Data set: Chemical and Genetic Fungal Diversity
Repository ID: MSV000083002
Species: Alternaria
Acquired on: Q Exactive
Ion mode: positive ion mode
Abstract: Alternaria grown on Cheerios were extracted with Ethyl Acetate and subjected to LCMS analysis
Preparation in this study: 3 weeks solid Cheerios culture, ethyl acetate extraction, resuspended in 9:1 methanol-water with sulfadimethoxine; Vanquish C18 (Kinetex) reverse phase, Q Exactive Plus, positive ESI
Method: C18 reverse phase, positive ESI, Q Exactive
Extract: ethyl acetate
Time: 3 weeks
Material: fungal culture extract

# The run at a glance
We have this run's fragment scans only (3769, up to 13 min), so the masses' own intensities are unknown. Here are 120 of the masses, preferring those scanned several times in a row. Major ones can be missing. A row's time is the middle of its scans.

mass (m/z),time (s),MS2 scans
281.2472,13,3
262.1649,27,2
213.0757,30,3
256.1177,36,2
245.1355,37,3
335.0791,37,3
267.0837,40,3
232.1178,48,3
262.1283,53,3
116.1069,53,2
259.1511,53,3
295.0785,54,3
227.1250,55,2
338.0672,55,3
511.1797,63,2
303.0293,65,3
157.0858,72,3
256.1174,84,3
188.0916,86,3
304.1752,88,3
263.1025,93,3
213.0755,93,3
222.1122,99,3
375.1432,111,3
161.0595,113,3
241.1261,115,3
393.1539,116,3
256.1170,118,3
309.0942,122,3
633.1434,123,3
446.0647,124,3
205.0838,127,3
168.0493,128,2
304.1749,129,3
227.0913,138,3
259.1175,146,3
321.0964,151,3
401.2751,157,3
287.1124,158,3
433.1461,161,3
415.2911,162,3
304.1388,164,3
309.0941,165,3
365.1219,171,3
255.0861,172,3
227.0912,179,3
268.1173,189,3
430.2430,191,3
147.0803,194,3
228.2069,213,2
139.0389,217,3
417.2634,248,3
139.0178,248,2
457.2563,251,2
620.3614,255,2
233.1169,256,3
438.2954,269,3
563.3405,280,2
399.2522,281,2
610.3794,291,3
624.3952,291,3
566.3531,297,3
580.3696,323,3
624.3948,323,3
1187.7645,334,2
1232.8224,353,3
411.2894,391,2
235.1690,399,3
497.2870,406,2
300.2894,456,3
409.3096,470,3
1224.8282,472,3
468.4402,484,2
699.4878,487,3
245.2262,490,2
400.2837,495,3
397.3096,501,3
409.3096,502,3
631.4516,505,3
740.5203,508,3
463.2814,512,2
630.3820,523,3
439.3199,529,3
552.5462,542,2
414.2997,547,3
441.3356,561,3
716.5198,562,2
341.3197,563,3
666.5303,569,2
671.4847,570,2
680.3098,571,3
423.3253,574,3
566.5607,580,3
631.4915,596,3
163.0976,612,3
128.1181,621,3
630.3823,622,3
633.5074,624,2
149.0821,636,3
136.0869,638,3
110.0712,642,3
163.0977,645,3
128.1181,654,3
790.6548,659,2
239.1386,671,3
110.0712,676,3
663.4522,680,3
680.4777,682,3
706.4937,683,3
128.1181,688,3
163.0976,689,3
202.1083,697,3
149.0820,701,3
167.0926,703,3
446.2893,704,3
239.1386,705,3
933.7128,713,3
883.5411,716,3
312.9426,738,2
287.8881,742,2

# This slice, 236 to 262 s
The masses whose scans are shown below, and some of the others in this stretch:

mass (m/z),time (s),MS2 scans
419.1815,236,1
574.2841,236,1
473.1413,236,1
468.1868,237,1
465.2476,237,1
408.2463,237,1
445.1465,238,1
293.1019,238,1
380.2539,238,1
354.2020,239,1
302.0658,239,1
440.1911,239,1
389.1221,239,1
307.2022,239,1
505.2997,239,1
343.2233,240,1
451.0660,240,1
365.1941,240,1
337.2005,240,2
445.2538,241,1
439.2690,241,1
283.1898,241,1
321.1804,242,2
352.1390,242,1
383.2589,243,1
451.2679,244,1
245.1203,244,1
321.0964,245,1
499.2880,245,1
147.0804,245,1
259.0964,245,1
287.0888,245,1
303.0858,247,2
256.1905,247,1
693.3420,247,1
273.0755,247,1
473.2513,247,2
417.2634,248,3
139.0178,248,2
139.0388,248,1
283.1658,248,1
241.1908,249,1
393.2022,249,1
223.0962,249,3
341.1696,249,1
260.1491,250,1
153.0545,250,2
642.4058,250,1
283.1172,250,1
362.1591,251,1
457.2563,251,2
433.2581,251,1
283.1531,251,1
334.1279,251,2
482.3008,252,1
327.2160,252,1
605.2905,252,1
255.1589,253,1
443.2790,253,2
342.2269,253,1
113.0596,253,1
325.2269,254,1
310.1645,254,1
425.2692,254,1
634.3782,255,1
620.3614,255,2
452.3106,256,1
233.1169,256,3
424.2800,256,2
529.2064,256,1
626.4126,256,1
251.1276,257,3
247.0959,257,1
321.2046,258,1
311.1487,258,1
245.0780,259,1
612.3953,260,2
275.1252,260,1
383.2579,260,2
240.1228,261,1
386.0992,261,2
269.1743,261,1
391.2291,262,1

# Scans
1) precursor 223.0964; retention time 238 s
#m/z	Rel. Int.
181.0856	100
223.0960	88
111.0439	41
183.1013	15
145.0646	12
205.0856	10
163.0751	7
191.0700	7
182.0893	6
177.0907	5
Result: Composition C12H15O4+; not identified further.
Annotated peaks: 223.0960 C12H15O4+ precursor | 205.0856 C12H13O3+ loss of H2O | 191.0700 C11H11O3+ loss of CH4O | 181.0856 C10H13O3+ loss of C2H2O | 177.0907 C11H13O2+ loss of CH2O2 | 163.0751 C10H11O2+ loss of C2H4O2 | 145.0646 C10H9O+ loss of C2H6O3 | 111.0439 C6H7O2+

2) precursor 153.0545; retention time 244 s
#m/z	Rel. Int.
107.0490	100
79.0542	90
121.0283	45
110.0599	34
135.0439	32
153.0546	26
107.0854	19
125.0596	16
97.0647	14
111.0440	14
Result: Composition C8H9O3+; not identified further.
Annotated peaks: 153.0546 C8H9O3+ precursor | 135.0439 C8H7O2+ loss of H2O | 125.0596 C7H9O2+ loss of CO | 121.0283 C7H5O2+ loss of CH4O | 111.0440 C6H7O2+ loss of C2H2O | 107.0490 C7H7O+ loss of CH2O2 | 97.0647 C6H9O+ loss of C2O2 | 79.0542 C6H7+ loss of C2H2O3

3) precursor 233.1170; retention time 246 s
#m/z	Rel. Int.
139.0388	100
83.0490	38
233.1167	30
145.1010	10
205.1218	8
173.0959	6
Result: Composition C14H17O3+; not identified further.
Annotated peaks: 233.1167 C14H17O3+ precursor | 205.1218 C13H17O2+ loss of CO | 173.0959 C12H13O+ loss of C2H4O2 | 145.1010 C11H13+ loss of C3H4O3 | 139.0388 C7H7O3+ loss of C7H10 | 83.0490 C5H7O+

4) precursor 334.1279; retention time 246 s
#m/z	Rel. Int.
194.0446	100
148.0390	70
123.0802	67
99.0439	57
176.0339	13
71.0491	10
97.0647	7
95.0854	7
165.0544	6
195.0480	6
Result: Composition C17H20NO6+; not identified further.
Annotated peaks: 194.0446 C9H8NO4+ | 176.0339 C9H6NO3+ | 165.0544 C9H9O3+ | 148.0390 C8H6NO2+ | 123.0802 C8H11O+ | 99.0439 C5H7O2+ | 97.0647 C6H9O+ | 95.0854 C7H11+ | 71.0491 C4H7O+

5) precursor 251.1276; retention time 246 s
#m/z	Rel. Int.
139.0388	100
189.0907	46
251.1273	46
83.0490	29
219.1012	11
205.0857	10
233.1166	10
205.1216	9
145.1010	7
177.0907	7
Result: Composition C14H19O4+; not identified further.
Annotated peaks: 251.1273 C14H19O4+ precursor | 233.1166 C14H17O3+ loss of H2O | 219.1012 C13H15O3+ loss of CH4O | 205.1216 C13H17O2+ loss of CH2O2 | 205.0857 C12H13O3+ loss of C2H6O | 189.0907 C12H13O2+ loss of C2H6O2 | 177.0907 C11H13O2+ loss of C3H6O2 | 145.1010 C11H13+ | 139.0388 C7H7O3+ | 83.0490 C5H7O+

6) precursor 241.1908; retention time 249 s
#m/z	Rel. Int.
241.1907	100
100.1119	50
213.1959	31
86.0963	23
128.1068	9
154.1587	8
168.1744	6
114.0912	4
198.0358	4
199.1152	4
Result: Composition C13H25N2O2+; not identified further.
Annotated peaks: 241.1907 C13H25N2O2+ precursor | 213.1959 C12H25N2O+ loss of CO | 168.1744 C11H22N+ loss of C2H3NO2 | 154.1587 C10H20N+ loss of C3H5NO2 | 128.1068 C7H14NO+ | 114.0912 C6H12NO+ | 100.1119 C6H14N+ | 86.0963 C5H12N+

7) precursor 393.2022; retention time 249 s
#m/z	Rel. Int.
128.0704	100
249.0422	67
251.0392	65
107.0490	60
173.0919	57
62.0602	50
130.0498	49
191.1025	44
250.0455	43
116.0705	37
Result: C20H29N2O6+; most likely C20H28N2O6 as [M+H]+. No structure assigned. Likely class: Carboxylic acids and derivatives. A better scan would help confirm this.
Chance of each structure for C20H28N2O6 [M+H]+: CC(C)=CCOc1ccc(CC(=O)NC(CCC(=O)NCCO)C(=O)O)cc1 (in silico): 0.10 | none of these: 0.90
Annotated peaks: 191.1025 C7H15N2O4+ | 173.0919 C7H13N2O3+ | 130.0498 C5H8NO3+ | 128.0704 C6H10NO2+ | 116.0705 C5H10NO2+ | 107.0490 C7H7O+ | 62.0602 C2H8NO+

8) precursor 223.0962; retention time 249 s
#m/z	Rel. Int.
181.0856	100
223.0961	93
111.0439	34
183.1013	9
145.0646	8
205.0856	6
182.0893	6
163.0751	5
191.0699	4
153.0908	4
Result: Composition C12H15O4+; not identified further.
Annotated peaks: 223.0961 C12H15O4+ precursor | 205.0856 C12H13O3+ loss of H2O | 191.0699 C11H11O3+ loss of CH4O | 181.0856 C10H13O3+ loss of C2H2O | 163.0751 C10H11O2+ loss of C2H4O2 | 153.0908 C9H13O2+ loss of C3H2O2 | 145.0646 C10H9O+ loss of C2H6O3 | 111.0439 C6H7O2+

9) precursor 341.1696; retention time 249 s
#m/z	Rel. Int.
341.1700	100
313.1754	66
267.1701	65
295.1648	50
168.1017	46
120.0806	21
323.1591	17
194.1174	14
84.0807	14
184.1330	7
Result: C16H25N2O6+; most likely C16H24N2O6 as [M+H]+. No structure assigned.
Annotated peaks: 341.1700 C16H25N2O6+ precursor | 323.1591 C16H23N2O5+ loss of H2O | 313.1754 C15H25N2O5+ loss of CO | 295.1648 C15H23N2O4+ loss of CH2O2 | 267.1701 C14H23N2O3+ loss of C2H2O3 | 194.1174 C11H16NO2+ | 184.1330 C10H18NO2+ | 168.1017 C9H14NO2+ | 120.0806 C8H10N+ | 84.0807 C5H10N+

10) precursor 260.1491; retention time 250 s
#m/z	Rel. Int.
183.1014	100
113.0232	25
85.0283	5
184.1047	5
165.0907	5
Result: C12H22NO5+; most likely C12H18O5 as [M+NH4]+. No structure assigned.
Annotated peaks: 183.1014 C10H15O3+ loss of C2H7NO2 | 165.0907 C10H13O2+ | 113.0232 C5H5O3+ | 85.0283 C4H5O2+

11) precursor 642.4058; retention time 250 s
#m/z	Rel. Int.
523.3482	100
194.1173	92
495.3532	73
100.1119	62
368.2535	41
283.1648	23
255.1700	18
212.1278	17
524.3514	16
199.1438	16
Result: C31H56N5O9+; most likely C31H55N5O9 as [M+H]+. No structure assigned.
Annotated peaks: 523.3482 C27H47N4O6+ | 368.2535 C19H34N3O4+ | 283.1648 C14H23N2O4+ | 255.1700 C13H23N2O3+ | 212.1278 C11H18NO3+ | 199.1438 C10H19N2O2+ | 194.1173 C11H16NO2+ | 100.1119 C6H14N+

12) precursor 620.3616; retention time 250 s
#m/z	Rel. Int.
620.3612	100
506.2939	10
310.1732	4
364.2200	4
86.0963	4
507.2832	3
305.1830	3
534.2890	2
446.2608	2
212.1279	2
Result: C29H51N5NaO8+; most likely C29H51N5O8 as [M+Na]+. No structure assigned. Likely class: Peptidomimetics.
Annotated peaks: 620.3612 C29H51N5NaO8+ precursor | 534.2890 C24H41N5NaO7+ loss of C5H10O | 506.2939 C23H41N5NaO6+ | 310.1732 C13H25N3NaO4+ | 305.1830 C15H26N2NaO3+ | 212.1279 C11H18NO3+ | 86.0963 C5H12N+

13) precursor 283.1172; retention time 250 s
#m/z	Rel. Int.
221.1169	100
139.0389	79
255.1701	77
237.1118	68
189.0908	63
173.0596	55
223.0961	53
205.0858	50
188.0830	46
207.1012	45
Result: C14H19O6+; most likely C14H18O6 as [M+H]+. No structure assigned.
Annotated peaks: 237.1118 C13H17O4+ loss of CH2O2 | 223.0961 C12H15O4+ loss of C2H4O2 | 221.1169 C13H17O3+ loss of CH2O3 | 207.1012 C12H15O3+ loss of C2H4O3 | 205.0858 C12H13O3+ loss of C2H6O3 | 189.0908 C12H13O2+ loss of C2H6O4 | 188.0830 C12H12O2+• | 173.0596 C11H9O2+ | 139.0389 C7H7O3+

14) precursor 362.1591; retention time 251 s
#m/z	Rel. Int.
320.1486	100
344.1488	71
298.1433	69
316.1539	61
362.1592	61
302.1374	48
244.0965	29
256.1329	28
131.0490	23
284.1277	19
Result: C19H24NO6+; most likely C19H23NO6 as [M+H]+. No structure assigned.
Annotated peaks: 362.1592 C19H24NO6+ precursor | 344.1488 C19H22NO5+ loss of H2O | 320.1486 C17H22NO5+ loss of C2H2O | 316.1539 C18H22NO4+ loss of CH2O2 | 302.1374 C17H20NO4+ loss of C2H4O2 | 298.1433 C18H20NO3+ loss of CH2O2 + H2O | 284.1277 C17H18NO3+ loss of C2H6O3 | 256.1329 C16H18NO2+ | 244.0965 C14H14NO3+ | 131.0490 C9H7O+

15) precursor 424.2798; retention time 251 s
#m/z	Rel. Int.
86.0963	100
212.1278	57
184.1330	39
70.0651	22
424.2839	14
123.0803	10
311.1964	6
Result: C22H38N3O5+; most likely C22H37N3O5 as [M+H]+. No structure assigned.
Annotated peaks: 424.2839 C22H38N3O5+ precursor | 311.1964 C16H27N2O4+ | 212.1278 C11H18NO3+ | 184.1330 C10H18NO2+ | 123.0803 C8H11O+ | 86.0963 C5H12N+ | 70.0651 C4H8N+

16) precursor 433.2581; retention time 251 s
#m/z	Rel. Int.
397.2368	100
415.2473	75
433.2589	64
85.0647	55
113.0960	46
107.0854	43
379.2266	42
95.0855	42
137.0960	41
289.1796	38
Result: Formula only (level 4): ion C25H37O6+; adduct uncertain.
Annotated peaks: 433.2589 C25H37O6+ precursor | 415.2473 C25H35O5+ loss of H2O | 397.2368 C25H33O4+ loss of 2 H2O | 379.2266 C25H31O3+ loss of 3 H2O | 289.1796 C18H25O3+ | 137.0960 C9H13O+ | 113.0960 C7H13O+ | 107.0854 C8H11+ | 95.0855 C7H11+ | 85.0647 C5H9O+

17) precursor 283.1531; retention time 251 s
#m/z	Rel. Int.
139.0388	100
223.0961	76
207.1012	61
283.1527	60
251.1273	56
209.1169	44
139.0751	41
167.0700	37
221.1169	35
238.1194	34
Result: Probably not a sample metabolite as such: calcium adduct ion, CaC9H27N2O5+.

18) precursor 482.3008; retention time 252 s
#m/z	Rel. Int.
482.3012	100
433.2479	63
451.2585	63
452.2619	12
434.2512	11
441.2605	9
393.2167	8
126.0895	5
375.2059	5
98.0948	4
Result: Ion formula probably C28H40N3O4+.
Chance of each structure for C28H39N3O4 [M+H]+: Citrinadin B, CNC12CN3C(C)CCCC3CC1(O)C(C)(C)C1(C2)C(=O)Nc2c(C(=O)C3OC3(C)C)cccc21: 0.34 | none of these: 0.66
Annotated peaks: 482.3012 C28H40N3O4+ precursor | 451.2585 C27H35N2O4+ loss of CH5N | 441.2605 C25H35N3O4+• | 433.2479 C27H33N2O3+ | 393.2167 C24H29N2O3+ loss of C4H11NO

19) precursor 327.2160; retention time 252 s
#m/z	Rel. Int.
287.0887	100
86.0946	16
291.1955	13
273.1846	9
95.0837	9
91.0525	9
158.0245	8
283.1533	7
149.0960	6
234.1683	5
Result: Losses from the precursor: 2 H2O to 291.1955. Fragments with one fitting formula: 149.0960 C10H13O+.

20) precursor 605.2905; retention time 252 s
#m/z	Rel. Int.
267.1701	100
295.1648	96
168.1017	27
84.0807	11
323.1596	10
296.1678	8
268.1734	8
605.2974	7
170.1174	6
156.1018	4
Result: Fragments with one fitting formula: 170.1174 C9H16NO2+, 84.0807 C5H10N+.

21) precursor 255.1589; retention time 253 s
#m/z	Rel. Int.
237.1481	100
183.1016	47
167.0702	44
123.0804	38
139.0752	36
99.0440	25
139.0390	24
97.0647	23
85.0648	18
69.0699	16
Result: Composition C14H23O4+; not identified further.
Annotated peaks: 237.1481 C14H21O3+ loss of H2O | 183.1016 C10H15O3+ loss of C4H8O | 167.0702 C9H11O3+ loss of C5H12O | 139.0752 C8H11O2+ | 139.0390 C7H7O3+ | 123.0804 C8H11O+ | 99.0440 C5H7O2+ | 97.0647 C6H9O+ | 85.0648 C5H9O+ | 69.0699 C5H9+

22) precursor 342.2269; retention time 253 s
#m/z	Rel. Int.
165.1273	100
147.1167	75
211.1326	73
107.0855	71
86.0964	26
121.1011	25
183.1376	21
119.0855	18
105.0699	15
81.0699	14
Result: C18H32NO5+; most likely C18H31NO5 as [M+H]+. No structure assigned. Likely class: Carboxylic acids and derivatives.
Annotated peaks: 211.1326 C12H19O3+ | 183.1376 C11H19O2+ | 165.1273 C11H17O+ | 147.1167 C11H15+ | 119.0855 C9H11+ | 107.0855 C8H11+ | 105.0699 C8H9+ | 86.0964 C5H12N+ | 81.0699 C6H9+

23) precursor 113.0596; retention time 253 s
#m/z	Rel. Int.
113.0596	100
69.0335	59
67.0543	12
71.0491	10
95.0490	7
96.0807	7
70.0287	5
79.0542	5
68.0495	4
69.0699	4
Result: Composition C6H9O2+; not identified further.
Chance of each structure for C6H10O3 [M+H-H2O]+: (Hydroxyethyl)methacrylate, C=C(C)C(=O)OCCO: 0.14 | none of these: 0.86
Annotated peaks: 113.0596 C6H9O2+ precursor | 95.0490 C6H7O+ loss of H2O | 71.0491 C4H7O+ loss of C2H2O | 69.0699 C5H9+ loss of CO2 | 69.0335 C4H5O+ loss of C2H4O | 67.0543 C5H7+ loss of CH2O2

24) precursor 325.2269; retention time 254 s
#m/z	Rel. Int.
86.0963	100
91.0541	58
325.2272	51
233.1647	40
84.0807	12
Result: Level 2: Denatonium | C21H29N2O | [M]+ | C(C(=O)Nc1c(C)cccc1C)[N+](CC)(CC)Cc1ccccc1.
Annotated peaks: 325.2272 C21H29N2O+ precursor | 233.1647 C14H21N2O+ loss of C7H8 | 91.0541 C7H7+ benzyl/tropylium | 86.0963 C5H12N+ | 84.0807 C5H10N+

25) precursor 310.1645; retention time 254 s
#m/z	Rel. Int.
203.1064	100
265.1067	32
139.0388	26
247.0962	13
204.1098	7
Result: C16H24NO5+; most likely C16H20O5 as [M+NH4]+. No structure assigned.
Annotated peaks: 265.1067 C14H17O5+ loss of C2H7N | 247.0962 C14H15O4+ | 203.1064 C13H15O2+ | 139.0388 C7H7O3+

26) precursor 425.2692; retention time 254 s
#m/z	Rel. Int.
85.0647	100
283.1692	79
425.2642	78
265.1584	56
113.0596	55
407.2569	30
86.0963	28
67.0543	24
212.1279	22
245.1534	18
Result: Fragments with one fitting formula: 113.0596 C6H9O2+, 86.0963 C5H12N+, 85.0647 C5H9O+, 67.0543 C5H7+. Commonly read as 86.0963 (leucine or isoleucine immonium), though other structures fit.

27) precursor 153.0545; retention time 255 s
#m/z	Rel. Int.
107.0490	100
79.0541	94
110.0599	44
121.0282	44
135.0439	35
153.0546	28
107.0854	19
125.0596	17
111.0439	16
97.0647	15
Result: C8H9O3+; most likely C8H8O3 as [M+H]+. No structure assigned.
Chance of each structure for C8H8O3 [M+H]+: 6,8a-dihydro-4aH-pyrano[3,2-b]pyran-2-one, O=C1C=CC2OCC=CC2O1: 0.06 | CC1OC1C=C1C=CC(=O)O1 (in silico): 0.06 | 5-[(E)-4-hydroxybut-2-enylidene]furan-2-one, O=C1C=CC(=CC=CCO)O1: 0.03 | none of these: 0.85
Annotated peaks: 153.0546 C8H9O3+ precursor | 135.0439 C8H7O2+ loss of H2O | 125.0596 C7H9O2+ loss of CO | 121.0282 C7H5O2+ loss of CH4O | 111.0439 C6H7O2+ loss of C2H2O | 107.0490 C7H7O+ loss of CH2O2 | 97.0647 C6H9O+ loss of C2O2 | 79.0541 C6H7+ loss of C2H2O3

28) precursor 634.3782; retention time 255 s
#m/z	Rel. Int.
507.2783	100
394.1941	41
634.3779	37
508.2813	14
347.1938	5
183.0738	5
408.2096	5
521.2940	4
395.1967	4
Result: Ion formula probably C30H53N5NaO8+.
Annotated peaks: 634.3779 C30H53N5NaO8+ precursor | 521.2940 C24H42N4NaO7+ | 507.2783 C23H40N4NaO7+ | 347.1938 C17H28N2NaO4+ | 183.0738 C6H12N2NaO3+

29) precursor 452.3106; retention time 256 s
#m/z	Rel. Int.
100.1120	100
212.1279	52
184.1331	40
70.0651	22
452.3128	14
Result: C24H42N3O5+; most likely C24H41N3O5 as [M+H]+. No structure assigned.
Annotated peaks: 452.3128 C24H42N3O5+ precursor | 212.1279 C11H18NO3+ | 184.1331 C10H18NO2+ | 100.1120 C6H14N+ | 70.0651 C4H8N+

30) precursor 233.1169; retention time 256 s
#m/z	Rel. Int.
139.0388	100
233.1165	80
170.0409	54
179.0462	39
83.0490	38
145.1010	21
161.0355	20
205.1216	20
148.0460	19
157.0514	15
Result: Losses from the precursor: CO to 205.1216. Fragments with one fitting formula: 145.1010 C11H13+, 139.0388 C7H7O3+, 83.0490 C5H7O+.

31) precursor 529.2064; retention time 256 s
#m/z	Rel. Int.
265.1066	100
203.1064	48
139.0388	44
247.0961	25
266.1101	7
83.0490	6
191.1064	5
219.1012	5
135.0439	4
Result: Composition C28H33O10+; not identified further.
Annotated peaks: 265.1066 C14H17O5+ | 247.0961 C14H15O4+ | 219.1012 C13H15O3+ | 203.1064 C13H15O2+ | 191.1064 C12H15O2+ | 139.0388 C7H7O3+ | 135.0439 C8H7O2+ | 83.0490 C5H7O+

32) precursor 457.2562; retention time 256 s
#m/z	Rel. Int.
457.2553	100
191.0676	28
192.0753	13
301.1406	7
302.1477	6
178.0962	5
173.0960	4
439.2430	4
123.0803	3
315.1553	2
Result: C25H38NaO6+; most likely C25H38O6 as [M+Na]+. No structure assigned.
Annotated peaks: 457.2553 C25H38NaO6+ precursor | 315.1553 C17H24NaO4+ | 302.1477 C16H23NaO4+• | 301.1406 C16H22NaO4+ | 191.0676 C9H12NaO3+ | 173.0960 C12H13O+ | 123.0803 C8H11O+

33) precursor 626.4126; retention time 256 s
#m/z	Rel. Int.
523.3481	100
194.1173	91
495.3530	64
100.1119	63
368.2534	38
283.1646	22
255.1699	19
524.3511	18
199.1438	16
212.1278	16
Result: C31H56N5O8+; most likely C31H55N5O8 as [M+H]+. No structure assigned. Likely class: Peptidomimetics.
Annotated peaks: 523.3481 C27H47N4O6+ | 495.3530 C26H47N4O5+ | 368.2534 C19H34N3O4+ | 283.1646 C14H23N2O4+ | 255.1699 C13H23N2O3+ | 212.1278 C11H18NO3+ | 199.1438 C10H19N2O2+ | 194.1173 C11H16NO2+ | 100.1119 C6H14N+

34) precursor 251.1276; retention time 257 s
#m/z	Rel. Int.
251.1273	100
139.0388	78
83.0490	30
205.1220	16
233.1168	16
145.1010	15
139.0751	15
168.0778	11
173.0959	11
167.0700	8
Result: Composition C14H19O4+; not identified further. Likely class: Pyrans.
Annotated peaks: 251.1273 C14H19O4+ precursor | 233.1168 C14H17O3+ loss of H2O | 205.1220 C13H17O2+ loss of CH2O2 | 173.0959 C12H13O+ loss of C2H6O3 | 168.0778 C9H12O3+• | 167.0700 C9H11O3+ loss of C5H8O | 145.1010 C11H13+ | 139.0751 C8H11O2+ | 139.0388 C7H7O3+ | 83.0490 C5H7O+

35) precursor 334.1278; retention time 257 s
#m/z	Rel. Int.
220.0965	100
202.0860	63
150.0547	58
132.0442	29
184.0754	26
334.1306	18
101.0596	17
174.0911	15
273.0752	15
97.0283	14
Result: C17H20NO6+; most likely C17H19NO6 as [M+H]+. No structure assigned.
Annotated peaks: 334.1306 C17H20NO6+ precursor | 273.0752 C15H13O5+ loss of C2H7NO | 220.0965 C12H14NO3+ | 202.0860 C12H12NO2+ | 184.0754 C12H10NO+ | 174.0911 C11H12NO+ | 150.0547 C8H8NO2+ | 132.0442 C8H6NO+ | 101.0596 C5H9O2+ | 97.0283 C5H5O2+

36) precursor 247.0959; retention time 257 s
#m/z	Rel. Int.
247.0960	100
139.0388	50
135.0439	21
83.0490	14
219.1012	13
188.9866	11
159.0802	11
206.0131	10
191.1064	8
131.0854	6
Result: Composition C14H15O4+; not identified further.
Annotated peaks: 247.0960 C14H15O4+ precursor | 219.1012 C13H15O3+ loss of CO | 191.1064 C12H15O2+ loss of C2O2 | 159.0802 C11H11O+ loss of C3H4O3 | 139.0388 C7H7O3+ | 135.0439 C8H7O2+ | 131.0854 C10H11+ | 83.0490 C5H7O+

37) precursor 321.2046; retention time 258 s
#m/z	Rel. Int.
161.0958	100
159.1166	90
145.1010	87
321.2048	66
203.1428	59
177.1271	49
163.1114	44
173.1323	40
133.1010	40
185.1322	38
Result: Fragments with one fitting formula: 173.1323 C13H17+, 163.1114 C11H15O+, 159.1166 C12H15+, 145.1010 C11H13+, 133.1010 C10H13+.

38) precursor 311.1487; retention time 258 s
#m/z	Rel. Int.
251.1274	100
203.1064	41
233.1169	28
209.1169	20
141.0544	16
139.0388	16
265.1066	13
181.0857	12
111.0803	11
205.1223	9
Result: C16H23O6+; most likely C16H22O6 as [M+H]+. No structure assigned.
Annotated peaks: 265.1066 C14H17O5+ loss of C2H6O | 251.1274 C14H19O4+ loss of C2H4O2 | 233.1169 C14H17O3+ loss of C2H6O3 | 209.1169 C12H17O3+ | 205.1223 C13H17O2+ | 203.1064 C13H15O2+ | 181.0857 C10H13O3+ | 141.0544 C7H9O3+ | 139.0388 C7H7O3+ | 111.0803 C7H11O+

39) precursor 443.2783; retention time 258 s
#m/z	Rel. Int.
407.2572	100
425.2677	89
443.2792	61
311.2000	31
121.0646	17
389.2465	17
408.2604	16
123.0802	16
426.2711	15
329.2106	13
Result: C27H39O5+; most likely C27H38O5 as [M+H]+. No structure assigned.
Chance of each structure for C27H38O5 [M+H]+: CC1CCC2(OC1)OC1CC3C4CC=C5CC(=O)CCC5(C)C4CC(=O)C3(C)C1(O)C2C: 0.13 | none of these: 0.87
Annotated peaks: 443.2792 C27H39O5+ precursor | 425.2677 C27H37O4+ loss of H2O | 407.2572 C27H35O3+ loss of 2 H2O | 389.2465 C27H33O2+ loss of 3 H2O | 329.2106 C21H29O3+ | 311.2000 C21H27O2+ | 123.0802 C8H11O+ | 121.0646 C8H9O+

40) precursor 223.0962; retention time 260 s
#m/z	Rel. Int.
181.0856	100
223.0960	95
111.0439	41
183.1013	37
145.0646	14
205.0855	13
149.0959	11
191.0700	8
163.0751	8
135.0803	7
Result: Composition C12H15O4+; not identified further.
Annotated peaks: 223.0960 C12H15O4+ precursor | 205.0855 C12H13O3+ loss of H2O | 191.0700 C11H11O3+ loss of CH4O | 181.0856 C10H13O3+ loss of C2H2O | 163.0751 C10H11O2+ loss of C2H4O2 | 149.0959 C10H13O+ loss of C2H2O3 | 145.0646 C10H9O+ loss of C2H6O3 | 135.0803 C9H11O+ loss of C3H4O3 | 111.0439 C6H7O2+

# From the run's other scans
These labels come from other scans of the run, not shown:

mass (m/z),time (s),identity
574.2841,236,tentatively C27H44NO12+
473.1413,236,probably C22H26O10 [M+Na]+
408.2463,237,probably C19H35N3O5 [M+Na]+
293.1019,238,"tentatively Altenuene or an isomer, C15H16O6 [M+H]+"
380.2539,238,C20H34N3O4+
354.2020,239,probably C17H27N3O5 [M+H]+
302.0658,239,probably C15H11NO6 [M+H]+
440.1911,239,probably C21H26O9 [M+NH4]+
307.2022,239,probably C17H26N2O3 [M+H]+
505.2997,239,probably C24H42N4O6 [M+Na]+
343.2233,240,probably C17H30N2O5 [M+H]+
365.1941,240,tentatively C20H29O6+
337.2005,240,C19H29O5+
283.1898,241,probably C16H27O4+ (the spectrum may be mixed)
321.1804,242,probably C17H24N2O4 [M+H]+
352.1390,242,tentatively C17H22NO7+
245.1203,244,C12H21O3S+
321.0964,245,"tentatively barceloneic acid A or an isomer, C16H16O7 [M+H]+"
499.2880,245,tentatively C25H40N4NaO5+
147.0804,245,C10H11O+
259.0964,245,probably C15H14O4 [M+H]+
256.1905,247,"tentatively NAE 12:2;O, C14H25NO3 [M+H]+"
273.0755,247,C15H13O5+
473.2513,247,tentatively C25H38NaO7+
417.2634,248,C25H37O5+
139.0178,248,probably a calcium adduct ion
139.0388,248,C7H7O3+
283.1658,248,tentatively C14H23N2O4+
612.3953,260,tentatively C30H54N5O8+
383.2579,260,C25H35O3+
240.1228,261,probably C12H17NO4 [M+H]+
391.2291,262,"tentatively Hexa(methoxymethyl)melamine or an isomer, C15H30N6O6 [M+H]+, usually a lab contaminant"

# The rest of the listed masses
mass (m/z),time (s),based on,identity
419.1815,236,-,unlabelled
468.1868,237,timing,probably [M+NH4]+ of the molecule that gives 473.1413 (C22H26O10)
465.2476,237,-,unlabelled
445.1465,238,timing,probably [M+Na]+ of the molecule that gives 440.1911 (C21H26O9)
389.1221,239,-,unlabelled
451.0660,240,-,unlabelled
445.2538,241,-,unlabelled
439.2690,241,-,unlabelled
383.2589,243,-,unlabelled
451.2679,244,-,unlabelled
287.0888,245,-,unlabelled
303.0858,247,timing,probably [M+H-H2O]+ of the molecule that gives 321.0964 (tentatively barceloneic acid A or an isomer)
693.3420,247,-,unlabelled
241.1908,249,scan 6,C13H25N2O2+
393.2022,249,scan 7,probably C20H28N2O6 [M+H]+
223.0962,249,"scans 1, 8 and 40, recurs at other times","C12H15O4+ (perhaps background, or a peak's tail)"
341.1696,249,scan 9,probably C16H24N2O6 [M+H]+
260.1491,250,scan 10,probably C12H18O5 [M+NH4]+
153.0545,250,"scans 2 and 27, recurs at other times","probably C8H8O3 [M+H]+ (perhaps background, or a peak's tail)"
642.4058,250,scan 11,probably C31H55N5O9 [M+H]+
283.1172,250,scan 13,probably C14H18O6 [M+H]+
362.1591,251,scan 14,probably C19H23NO6 [M+H]+
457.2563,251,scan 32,probably C25H38O6 [M+Na]+
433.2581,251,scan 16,C25H37O6+
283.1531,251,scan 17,probably a calcium adduct ion
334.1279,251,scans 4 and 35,probably C17H19NO6 [M+H]+
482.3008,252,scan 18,tentatively C28H40N3O4+
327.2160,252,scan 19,unlabelled
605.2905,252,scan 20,unlabelled
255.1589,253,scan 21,C14H23O4+
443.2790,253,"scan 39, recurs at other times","probably C27H38O5 [M+H]+ (perhaps background, or a peak's tail)"
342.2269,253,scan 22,probably C18H31NO5 [M+H]+
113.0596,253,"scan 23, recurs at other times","C6H9O2+ (perhaps background, or a peak's tail)"
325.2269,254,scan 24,"putatively Denatonium, C21H29N2O [M]+, usually a lab contaminant"
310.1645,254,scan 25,probably C16H20O5 [M+NH4]+
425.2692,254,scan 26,unlabelled
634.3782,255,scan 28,tentatively C30H53N5NaO8+
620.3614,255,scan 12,probably C29H51N5O8 [M+Na]+
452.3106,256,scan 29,probably C24H41N3O5 [M+H]+
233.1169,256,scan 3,C14H17O3+
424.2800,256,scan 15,probably C22H37N3O5 [M+H]+
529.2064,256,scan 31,C28H33O10+
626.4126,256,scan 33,probably C31H55N5O8 [M+H]+
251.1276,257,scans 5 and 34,C14H19O4+
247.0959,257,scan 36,C14H15O4+
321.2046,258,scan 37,unlabelled
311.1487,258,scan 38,probably C16H22O6 [M+H]+
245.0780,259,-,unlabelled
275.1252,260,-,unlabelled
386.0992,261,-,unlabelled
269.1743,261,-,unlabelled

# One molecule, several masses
- At 236 s, 2 masses probably come from one molecule, C22H26O10: 473.1413 [M+Na]+ and 468.1868 [M+NH4]+.
- At 239 s, 2 masses probably come from one molecule, C21H26O9: 440.1911 [M+NH4]+ and 445.1465 [M+Na]+.
- At 245 s, 2 masses probably come from one molecule, tentatively barceloneic acid A or an isomer (C16H16O7): 321.0964 [M+H]+ and 303.0858 [M+H-H2O]+.